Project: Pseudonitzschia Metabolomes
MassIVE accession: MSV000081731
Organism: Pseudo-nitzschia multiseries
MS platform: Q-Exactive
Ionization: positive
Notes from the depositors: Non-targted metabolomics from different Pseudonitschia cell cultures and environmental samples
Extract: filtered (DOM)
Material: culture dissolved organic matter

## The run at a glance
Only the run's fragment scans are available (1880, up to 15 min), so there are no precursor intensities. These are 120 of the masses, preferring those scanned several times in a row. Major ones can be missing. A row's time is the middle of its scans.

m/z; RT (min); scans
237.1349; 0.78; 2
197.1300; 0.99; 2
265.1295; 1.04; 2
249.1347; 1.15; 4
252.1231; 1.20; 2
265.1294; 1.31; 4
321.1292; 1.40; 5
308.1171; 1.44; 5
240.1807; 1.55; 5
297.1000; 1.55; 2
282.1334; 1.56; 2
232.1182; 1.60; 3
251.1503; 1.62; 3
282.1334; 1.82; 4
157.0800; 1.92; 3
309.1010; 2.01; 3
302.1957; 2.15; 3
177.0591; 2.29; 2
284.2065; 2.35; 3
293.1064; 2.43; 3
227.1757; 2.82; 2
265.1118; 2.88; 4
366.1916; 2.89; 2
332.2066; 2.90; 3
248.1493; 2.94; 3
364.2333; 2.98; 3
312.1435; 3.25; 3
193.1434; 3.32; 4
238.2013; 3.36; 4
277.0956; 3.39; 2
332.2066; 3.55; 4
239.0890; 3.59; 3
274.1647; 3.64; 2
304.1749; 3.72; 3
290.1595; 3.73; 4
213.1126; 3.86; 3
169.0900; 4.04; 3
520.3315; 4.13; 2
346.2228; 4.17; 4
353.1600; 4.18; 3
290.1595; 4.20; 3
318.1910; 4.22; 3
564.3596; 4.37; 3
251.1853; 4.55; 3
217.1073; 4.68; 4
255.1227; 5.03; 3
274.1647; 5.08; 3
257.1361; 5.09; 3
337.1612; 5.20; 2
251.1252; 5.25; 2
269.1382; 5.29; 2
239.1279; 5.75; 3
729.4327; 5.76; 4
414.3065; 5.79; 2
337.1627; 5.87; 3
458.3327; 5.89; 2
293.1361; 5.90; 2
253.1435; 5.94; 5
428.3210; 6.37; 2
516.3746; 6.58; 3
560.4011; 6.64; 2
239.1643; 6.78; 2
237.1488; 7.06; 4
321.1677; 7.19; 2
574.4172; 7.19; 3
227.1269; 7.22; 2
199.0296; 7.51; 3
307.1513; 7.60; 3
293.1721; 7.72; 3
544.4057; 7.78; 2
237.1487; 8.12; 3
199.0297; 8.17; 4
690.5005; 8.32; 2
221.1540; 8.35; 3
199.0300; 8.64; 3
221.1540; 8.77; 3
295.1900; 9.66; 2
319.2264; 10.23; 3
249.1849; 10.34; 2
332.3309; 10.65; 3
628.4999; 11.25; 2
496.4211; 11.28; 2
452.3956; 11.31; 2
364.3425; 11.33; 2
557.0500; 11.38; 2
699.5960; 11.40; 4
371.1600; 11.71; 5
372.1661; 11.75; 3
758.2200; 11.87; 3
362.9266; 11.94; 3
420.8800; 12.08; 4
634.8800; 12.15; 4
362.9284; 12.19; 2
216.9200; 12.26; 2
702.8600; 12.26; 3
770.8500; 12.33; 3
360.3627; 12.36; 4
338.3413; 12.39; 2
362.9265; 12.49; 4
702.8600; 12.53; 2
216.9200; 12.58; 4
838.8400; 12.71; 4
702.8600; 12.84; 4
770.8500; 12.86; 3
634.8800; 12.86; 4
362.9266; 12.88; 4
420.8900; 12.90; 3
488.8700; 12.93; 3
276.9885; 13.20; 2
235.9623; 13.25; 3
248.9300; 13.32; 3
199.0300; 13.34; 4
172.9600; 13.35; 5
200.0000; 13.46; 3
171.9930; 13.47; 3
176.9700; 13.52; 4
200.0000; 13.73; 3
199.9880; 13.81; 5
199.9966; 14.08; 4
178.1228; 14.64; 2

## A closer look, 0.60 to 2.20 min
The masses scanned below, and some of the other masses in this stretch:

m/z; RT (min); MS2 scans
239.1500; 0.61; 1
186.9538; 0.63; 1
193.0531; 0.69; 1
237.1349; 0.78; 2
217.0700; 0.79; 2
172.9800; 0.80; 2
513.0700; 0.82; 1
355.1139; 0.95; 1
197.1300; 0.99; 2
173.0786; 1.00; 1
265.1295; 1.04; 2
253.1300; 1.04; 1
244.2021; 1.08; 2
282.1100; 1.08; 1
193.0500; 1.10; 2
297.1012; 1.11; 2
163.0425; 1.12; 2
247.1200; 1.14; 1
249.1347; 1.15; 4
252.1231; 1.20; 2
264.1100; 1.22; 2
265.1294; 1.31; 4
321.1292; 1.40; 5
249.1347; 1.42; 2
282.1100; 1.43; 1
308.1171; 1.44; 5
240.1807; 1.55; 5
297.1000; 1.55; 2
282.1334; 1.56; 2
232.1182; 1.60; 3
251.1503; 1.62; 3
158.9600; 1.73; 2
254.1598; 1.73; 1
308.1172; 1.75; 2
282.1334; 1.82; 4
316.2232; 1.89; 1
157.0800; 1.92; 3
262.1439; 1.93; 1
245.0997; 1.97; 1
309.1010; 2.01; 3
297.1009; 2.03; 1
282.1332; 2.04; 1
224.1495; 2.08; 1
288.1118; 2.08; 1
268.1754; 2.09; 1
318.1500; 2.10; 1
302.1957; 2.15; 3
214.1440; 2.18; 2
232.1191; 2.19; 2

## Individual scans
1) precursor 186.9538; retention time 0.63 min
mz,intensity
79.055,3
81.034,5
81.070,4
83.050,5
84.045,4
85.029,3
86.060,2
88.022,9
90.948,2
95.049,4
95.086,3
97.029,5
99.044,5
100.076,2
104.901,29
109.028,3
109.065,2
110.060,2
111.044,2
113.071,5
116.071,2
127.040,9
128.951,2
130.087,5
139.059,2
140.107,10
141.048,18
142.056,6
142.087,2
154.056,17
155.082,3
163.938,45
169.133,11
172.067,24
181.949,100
Unknown.

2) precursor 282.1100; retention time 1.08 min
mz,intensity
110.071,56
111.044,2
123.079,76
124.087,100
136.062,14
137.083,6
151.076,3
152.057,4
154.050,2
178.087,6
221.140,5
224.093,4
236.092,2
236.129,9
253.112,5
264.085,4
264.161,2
Fragments with one fitting formula: 136.062 C5H6N5+, 124.087 C6H10N3+, 110.071 C5H8N3+. Commonly read as 110.071 (histidine immonium), though other structures fit.

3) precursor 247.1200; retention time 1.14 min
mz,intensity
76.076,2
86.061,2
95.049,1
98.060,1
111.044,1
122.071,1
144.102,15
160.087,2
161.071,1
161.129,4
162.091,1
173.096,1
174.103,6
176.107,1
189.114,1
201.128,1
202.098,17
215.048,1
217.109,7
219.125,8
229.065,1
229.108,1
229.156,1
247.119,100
Ion C12H15N4O2+, likely [M+H]+ of C12H14N4O2; structure open. (p = 0.81).
Peaks:
247.119 C12H15N4O2+ (precursor)
229.108 C12H13N4O+ (loss of H2O)
219.125 C11H15N4O+ (loss of CO)
217.109 C11H13N4O+ (loss of CH2O)
202.098 C11H12N3O+ (loss of CH3NO)
189.114 C10H13N4+ (loss of C2H2O2)
174.103 C10H12N3+ (loss of C2H3NO2)
161.071 C9H9N2O+ (loss of C3H6N2O)
160.087 C9H10N3+ (loss of C3H5NO2)
122.071 C6H8N3+
98.060 C5H8NO+
95.049 C6H7O+
86.061 C4H8NO+
76.076 C3H10NO+

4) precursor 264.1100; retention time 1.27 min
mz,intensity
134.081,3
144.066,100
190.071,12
Fragments with one fitting formula: 144.066 C6H10NO3+.

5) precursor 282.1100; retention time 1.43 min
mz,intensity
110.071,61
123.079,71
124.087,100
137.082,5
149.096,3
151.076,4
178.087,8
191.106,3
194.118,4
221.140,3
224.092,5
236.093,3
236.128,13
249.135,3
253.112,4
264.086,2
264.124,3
Fragments with one fitting formula: 124.087 C6H10N3+, 110.071 C5H8N3+. Commonly read as 110.071 (histidine immonium), though other structures fit.

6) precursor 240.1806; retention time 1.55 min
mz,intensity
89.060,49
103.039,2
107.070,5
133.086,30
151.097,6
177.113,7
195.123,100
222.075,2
Likely 3,6,9,12-Tetraoxatetradecan-1-ol, CCOCCOCCOCCOCCO (C10H22O5, [M+NH4]+). (p = 0.73). Class: Organooxygen compounds.
Peaks:
195.123 C8H19O5+ (loss of C2H7N)
177.113 C8H17O4+
151.097 C6H15O4+ (*OCCOCCOCCO)
107.070 C4H11O3+ (*OCCOCCO)
89.060 C4H9O2+
Chance of each structure for C10H22O5 [M+NH4]+:
3,6,9,12-Tetraoxatetradecan-1-ol, CCOCCOCCOCCOCCO 73%
something else 27%

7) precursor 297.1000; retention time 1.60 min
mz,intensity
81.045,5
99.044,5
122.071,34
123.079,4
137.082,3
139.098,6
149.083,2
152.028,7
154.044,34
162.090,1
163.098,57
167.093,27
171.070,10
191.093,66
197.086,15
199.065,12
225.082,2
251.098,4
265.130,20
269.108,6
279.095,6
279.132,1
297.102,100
Ion formula probably C12H17N4O3S+. (p = 0.59).
Peaks:
297.102 C12H17N4O3S+ (precursor)
269.108 C11H17N4O2S+ (loss of CO)
265.130 C12H17N4O3+ (loss of S)
199.065 C7H11N4OS+ (loss of C5H6O2)
197.086 C8H13N4S+
191.093 C9H11N4O+
171.070 C6H11N4S+
167.093 C7H11N4O+
163.098 C8H11N4+
154.044 C6H8N3S+
152.028 C6H6N3S+
139.098 C6H11N4+
137.082 C6H9N4+
122.071 C6H8N3+
99.044 C5H7O2+
81.045 C4H5N2+

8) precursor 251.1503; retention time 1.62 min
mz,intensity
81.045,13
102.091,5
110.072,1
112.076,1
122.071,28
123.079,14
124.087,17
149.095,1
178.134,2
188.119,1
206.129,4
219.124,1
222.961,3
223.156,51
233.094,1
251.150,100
Ion C12H19N4O2+, likely [M+H]+ of C12H18N4O2; structure open. (p = 0.74). Class: Diazines.
Peaks:
251.150 C12H19N4O2+ (precursor)
223.156 C11H19N4O+ (loss of CO)
206.129 C11H16N3O+ (loss of CH3NO)
178.134 C10H16N3+ (loss of C2H3NO2)
124.087 C6H10N3+
123.079 C6H9N3+•
122.071 C6H8N3+
102.091 C5H12NO+
81.045 C4H5N2+
Chance of each structure for C12H18N4O2 [M+H]+:
CC(=CCCO)N(C=O)Cc1cnc(C)nc1N 19%
CCC(=O)C(C)N(C=O)Cc1cnc(C)nc1N (in silico) 9%
something else 72%

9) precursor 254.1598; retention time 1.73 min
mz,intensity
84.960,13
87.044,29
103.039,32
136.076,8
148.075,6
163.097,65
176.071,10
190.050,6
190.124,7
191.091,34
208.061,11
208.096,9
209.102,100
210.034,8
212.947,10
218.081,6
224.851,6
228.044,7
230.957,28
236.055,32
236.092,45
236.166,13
Ion C10H24NO6+, likely [M+NH4]+ of C10H20O6; structure open. This scan alone may not settle the call. (p = 0.74).
Peaks:
209.102 C8H17O6+ (loss of C2H7N)
191.091 C8H15O5+
163.097 C7H15O4+ (loss of C3H9NO2)
103.039 C4H7O3+
87.044 C4H7O2+

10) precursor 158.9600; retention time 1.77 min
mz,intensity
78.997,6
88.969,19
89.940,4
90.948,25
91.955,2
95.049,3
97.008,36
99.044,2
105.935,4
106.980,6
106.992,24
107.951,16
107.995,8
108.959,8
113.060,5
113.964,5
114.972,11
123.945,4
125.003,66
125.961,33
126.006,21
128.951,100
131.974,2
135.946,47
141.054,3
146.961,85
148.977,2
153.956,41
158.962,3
Reads as inorganic or metal-containing ion. (p = 0.80)

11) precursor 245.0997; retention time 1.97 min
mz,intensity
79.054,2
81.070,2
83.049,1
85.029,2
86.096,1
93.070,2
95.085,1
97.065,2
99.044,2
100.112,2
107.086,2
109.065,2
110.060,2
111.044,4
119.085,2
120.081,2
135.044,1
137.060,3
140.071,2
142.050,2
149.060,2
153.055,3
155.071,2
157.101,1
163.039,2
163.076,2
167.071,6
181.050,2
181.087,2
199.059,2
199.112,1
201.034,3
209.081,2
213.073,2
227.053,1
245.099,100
Precursor loses CH4O to 213.073. Fragments with one fitting formula: 157.101 C12H13+, 140.071 C7H10NO2+, 120.081 C8H10N+, 119.085 C9H11+, 107.086 C8H11+, 95.085 C7H11+, 93.070 C7H9+, 86.096 C5H12N+, 83.049 C5H7O+, 81.070 C6H9+, 79.054 C6H7+. Commonly read as 120.081 (phenylalanine immonium), 86.096 (leucine or isoleucine immonium), though other structures fit.

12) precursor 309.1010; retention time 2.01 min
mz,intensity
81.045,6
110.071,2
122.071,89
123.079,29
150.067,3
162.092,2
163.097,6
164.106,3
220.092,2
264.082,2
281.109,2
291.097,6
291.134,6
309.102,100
[M+H]+ of C13H16N4O3S; best candidate, uncertain: cycotiamine, CC(=C1CCOC(=O)S1)N(C=O)Cc1cnc(C)nc1N. (p = 0.52).
Peaks:
309.102 C13H17N4O3S+ (precursor)
163.097 C8H11N4+
123.079 C6H9N3+•
122.071 C6H8N3+
81.045 C4H5N2+
Chance of each structure for C13H16N4O3S [M+H]+:
cycotiamine, CC(=C1CCOC(=O)S1)N(C=O)Cc1cnc(C)nc1N 52%
something else 48%

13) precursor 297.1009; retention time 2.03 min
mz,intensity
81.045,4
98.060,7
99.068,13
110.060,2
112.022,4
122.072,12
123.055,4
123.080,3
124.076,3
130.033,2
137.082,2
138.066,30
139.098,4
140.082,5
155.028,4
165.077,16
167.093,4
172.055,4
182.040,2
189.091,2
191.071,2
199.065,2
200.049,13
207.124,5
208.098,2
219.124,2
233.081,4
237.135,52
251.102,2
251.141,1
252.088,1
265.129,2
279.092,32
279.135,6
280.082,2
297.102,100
Ion formula probably C12H17N4O3S+. This scan alone may not settle the call. (p = 0.50).
Peaks:
297.102 C12H17N4O3S+ (precursor)
279.092 C12H15N4O2S+ (loss of H2O)
237.135 C11H17N4O2+ (loss of COS)
207.124 C10H15N4O+ (loss of C2H2O2S)
200.049 C7H10N3O2S+ (loss of C5H7NO)
172.055 C6H10N3OS+
167.093 C7H11N4O+
165.077 C7H9N4O+
155.028 C6H7N2OS+
140.082 C6H10N3O+
139.098 C6H11N4+
138.066 C6H8N3O+
123.080 C8H11O+
123.055 C6H7N2O+
122.072 C6H8N3+
112.022 C5H6NS+
98.060 C5H8NO+
81.045 C4H5N2+

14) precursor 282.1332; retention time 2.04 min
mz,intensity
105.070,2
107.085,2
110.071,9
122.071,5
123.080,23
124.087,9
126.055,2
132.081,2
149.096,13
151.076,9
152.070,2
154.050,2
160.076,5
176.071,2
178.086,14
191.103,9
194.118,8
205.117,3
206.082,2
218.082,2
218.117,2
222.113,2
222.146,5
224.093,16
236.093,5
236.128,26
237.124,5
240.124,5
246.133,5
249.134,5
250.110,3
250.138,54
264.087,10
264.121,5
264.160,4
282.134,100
Ion formula probably C14H20NO5+.

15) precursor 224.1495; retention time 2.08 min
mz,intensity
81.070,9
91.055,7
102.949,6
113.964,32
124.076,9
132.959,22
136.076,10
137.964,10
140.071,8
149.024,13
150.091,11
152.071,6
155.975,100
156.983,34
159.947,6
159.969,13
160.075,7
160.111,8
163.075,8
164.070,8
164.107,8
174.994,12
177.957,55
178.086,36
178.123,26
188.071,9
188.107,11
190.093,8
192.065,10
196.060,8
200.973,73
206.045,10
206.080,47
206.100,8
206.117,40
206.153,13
Ion formula probably C9H22NO5+. This ion alone may not settle the call.

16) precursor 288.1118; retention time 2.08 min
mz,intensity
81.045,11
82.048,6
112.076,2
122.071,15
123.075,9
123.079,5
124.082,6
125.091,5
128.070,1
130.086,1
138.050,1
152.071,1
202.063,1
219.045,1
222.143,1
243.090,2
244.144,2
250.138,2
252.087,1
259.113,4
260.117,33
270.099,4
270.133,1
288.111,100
Precursor loses CO to 260.117. Fragments with one fitting formula: 122.071 C6H8N3+, 112.076 C6H10NO+, 81.045 C4H5N2+.

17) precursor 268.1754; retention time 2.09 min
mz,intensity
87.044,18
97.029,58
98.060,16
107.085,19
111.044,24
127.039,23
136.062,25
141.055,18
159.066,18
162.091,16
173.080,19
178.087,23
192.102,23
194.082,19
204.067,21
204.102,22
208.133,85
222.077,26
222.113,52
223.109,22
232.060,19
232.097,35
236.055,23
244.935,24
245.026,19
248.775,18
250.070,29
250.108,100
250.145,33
Fragments with one fitting formula: 136.062 C5H6N5+. Commonly read as 136.062 (protonated adenine), though other structures fit.

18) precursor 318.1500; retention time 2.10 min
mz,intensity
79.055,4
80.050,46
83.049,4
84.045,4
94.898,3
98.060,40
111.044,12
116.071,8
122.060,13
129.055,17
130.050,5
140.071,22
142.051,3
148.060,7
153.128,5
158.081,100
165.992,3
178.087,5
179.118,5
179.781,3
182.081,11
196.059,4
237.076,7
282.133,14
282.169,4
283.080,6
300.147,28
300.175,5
Fragments with one fitting formula: 158.081 C7H12NO3+, 140.071 C7H10NO2+, 129.055 C6H9O3+, 122.060 C7H8NO+, 116.071 C5H10NO2+, 98.060 C5H8NO+, 80.050 C5H6N+.

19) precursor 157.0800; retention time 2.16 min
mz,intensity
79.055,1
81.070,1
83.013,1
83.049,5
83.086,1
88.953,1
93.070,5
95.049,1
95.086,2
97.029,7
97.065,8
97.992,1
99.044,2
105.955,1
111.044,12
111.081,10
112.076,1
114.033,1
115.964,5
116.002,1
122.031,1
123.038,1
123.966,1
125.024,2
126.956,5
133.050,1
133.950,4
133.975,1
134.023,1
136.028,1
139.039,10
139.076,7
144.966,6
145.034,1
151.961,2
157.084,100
Fragments with one fitting formula: 95.086 C7H11+, 93.070 C7H9+, 83.086 C6H11+, 81.070 C6H9+, 79.055 C6H7+.

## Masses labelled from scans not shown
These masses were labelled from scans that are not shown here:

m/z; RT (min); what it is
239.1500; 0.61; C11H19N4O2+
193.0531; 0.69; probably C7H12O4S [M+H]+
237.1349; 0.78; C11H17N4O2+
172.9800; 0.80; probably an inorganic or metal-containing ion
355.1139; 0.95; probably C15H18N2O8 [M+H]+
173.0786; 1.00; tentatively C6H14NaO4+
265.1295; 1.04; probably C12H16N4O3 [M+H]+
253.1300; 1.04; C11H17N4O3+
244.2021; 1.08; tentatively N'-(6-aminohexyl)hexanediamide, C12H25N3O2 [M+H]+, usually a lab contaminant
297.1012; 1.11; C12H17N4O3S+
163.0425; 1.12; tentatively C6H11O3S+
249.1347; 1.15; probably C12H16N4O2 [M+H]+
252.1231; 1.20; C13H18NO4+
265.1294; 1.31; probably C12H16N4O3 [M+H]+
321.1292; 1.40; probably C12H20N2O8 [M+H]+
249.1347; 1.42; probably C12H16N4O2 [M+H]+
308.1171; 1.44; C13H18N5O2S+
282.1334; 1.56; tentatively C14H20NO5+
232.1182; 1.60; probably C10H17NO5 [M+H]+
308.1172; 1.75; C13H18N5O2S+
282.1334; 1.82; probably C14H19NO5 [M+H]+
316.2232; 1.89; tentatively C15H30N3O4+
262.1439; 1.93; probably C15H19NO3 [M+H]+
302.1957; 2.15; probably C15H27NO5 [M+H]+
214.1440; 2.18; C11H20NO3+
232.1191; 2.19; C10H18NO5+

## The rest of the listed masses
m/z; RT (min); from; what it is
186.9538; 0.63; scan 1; not assigned
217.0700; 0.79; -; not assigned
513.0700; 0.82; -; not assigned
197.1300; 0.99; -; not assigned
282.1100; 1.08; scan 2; not assigned
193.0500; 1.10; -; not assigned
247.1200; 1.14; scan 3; probably C12H14N4O2 [M+H]+
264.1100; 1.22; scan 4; not assigned
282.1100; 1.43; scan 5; not assigned
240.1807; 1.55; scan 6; likely 3,6,9,12-Tetraoxatetradecan-1-ol, C10H22O5 [M+NH4]+, usually a lab contaminant
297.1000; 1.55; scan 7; tentatively C12H17N4O3S+
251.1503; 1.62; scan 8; probably C12H18N4O2 [M+H]+
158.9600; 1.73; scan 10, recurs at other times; probably an inorganic or metal-containing ion (perhaps background, or a peak's tail)
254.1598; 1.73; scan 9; probably C10H20O6 [M+NH4]+
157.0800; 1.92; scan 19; not assigned
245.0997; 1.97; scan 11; not assigned
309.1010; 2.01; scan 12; tentatively cycotiamine, C13H16N4O3S [M+H]+
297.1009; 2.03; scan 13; tentatively C12H17N4O3S+
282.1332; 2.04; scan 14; tentatively C14H20NO5+
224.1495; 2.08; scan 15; tentatively C9H22NO5+
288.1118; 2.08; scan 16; not assigned
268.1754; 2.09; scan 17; not assigned
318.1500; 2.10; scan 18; not assigned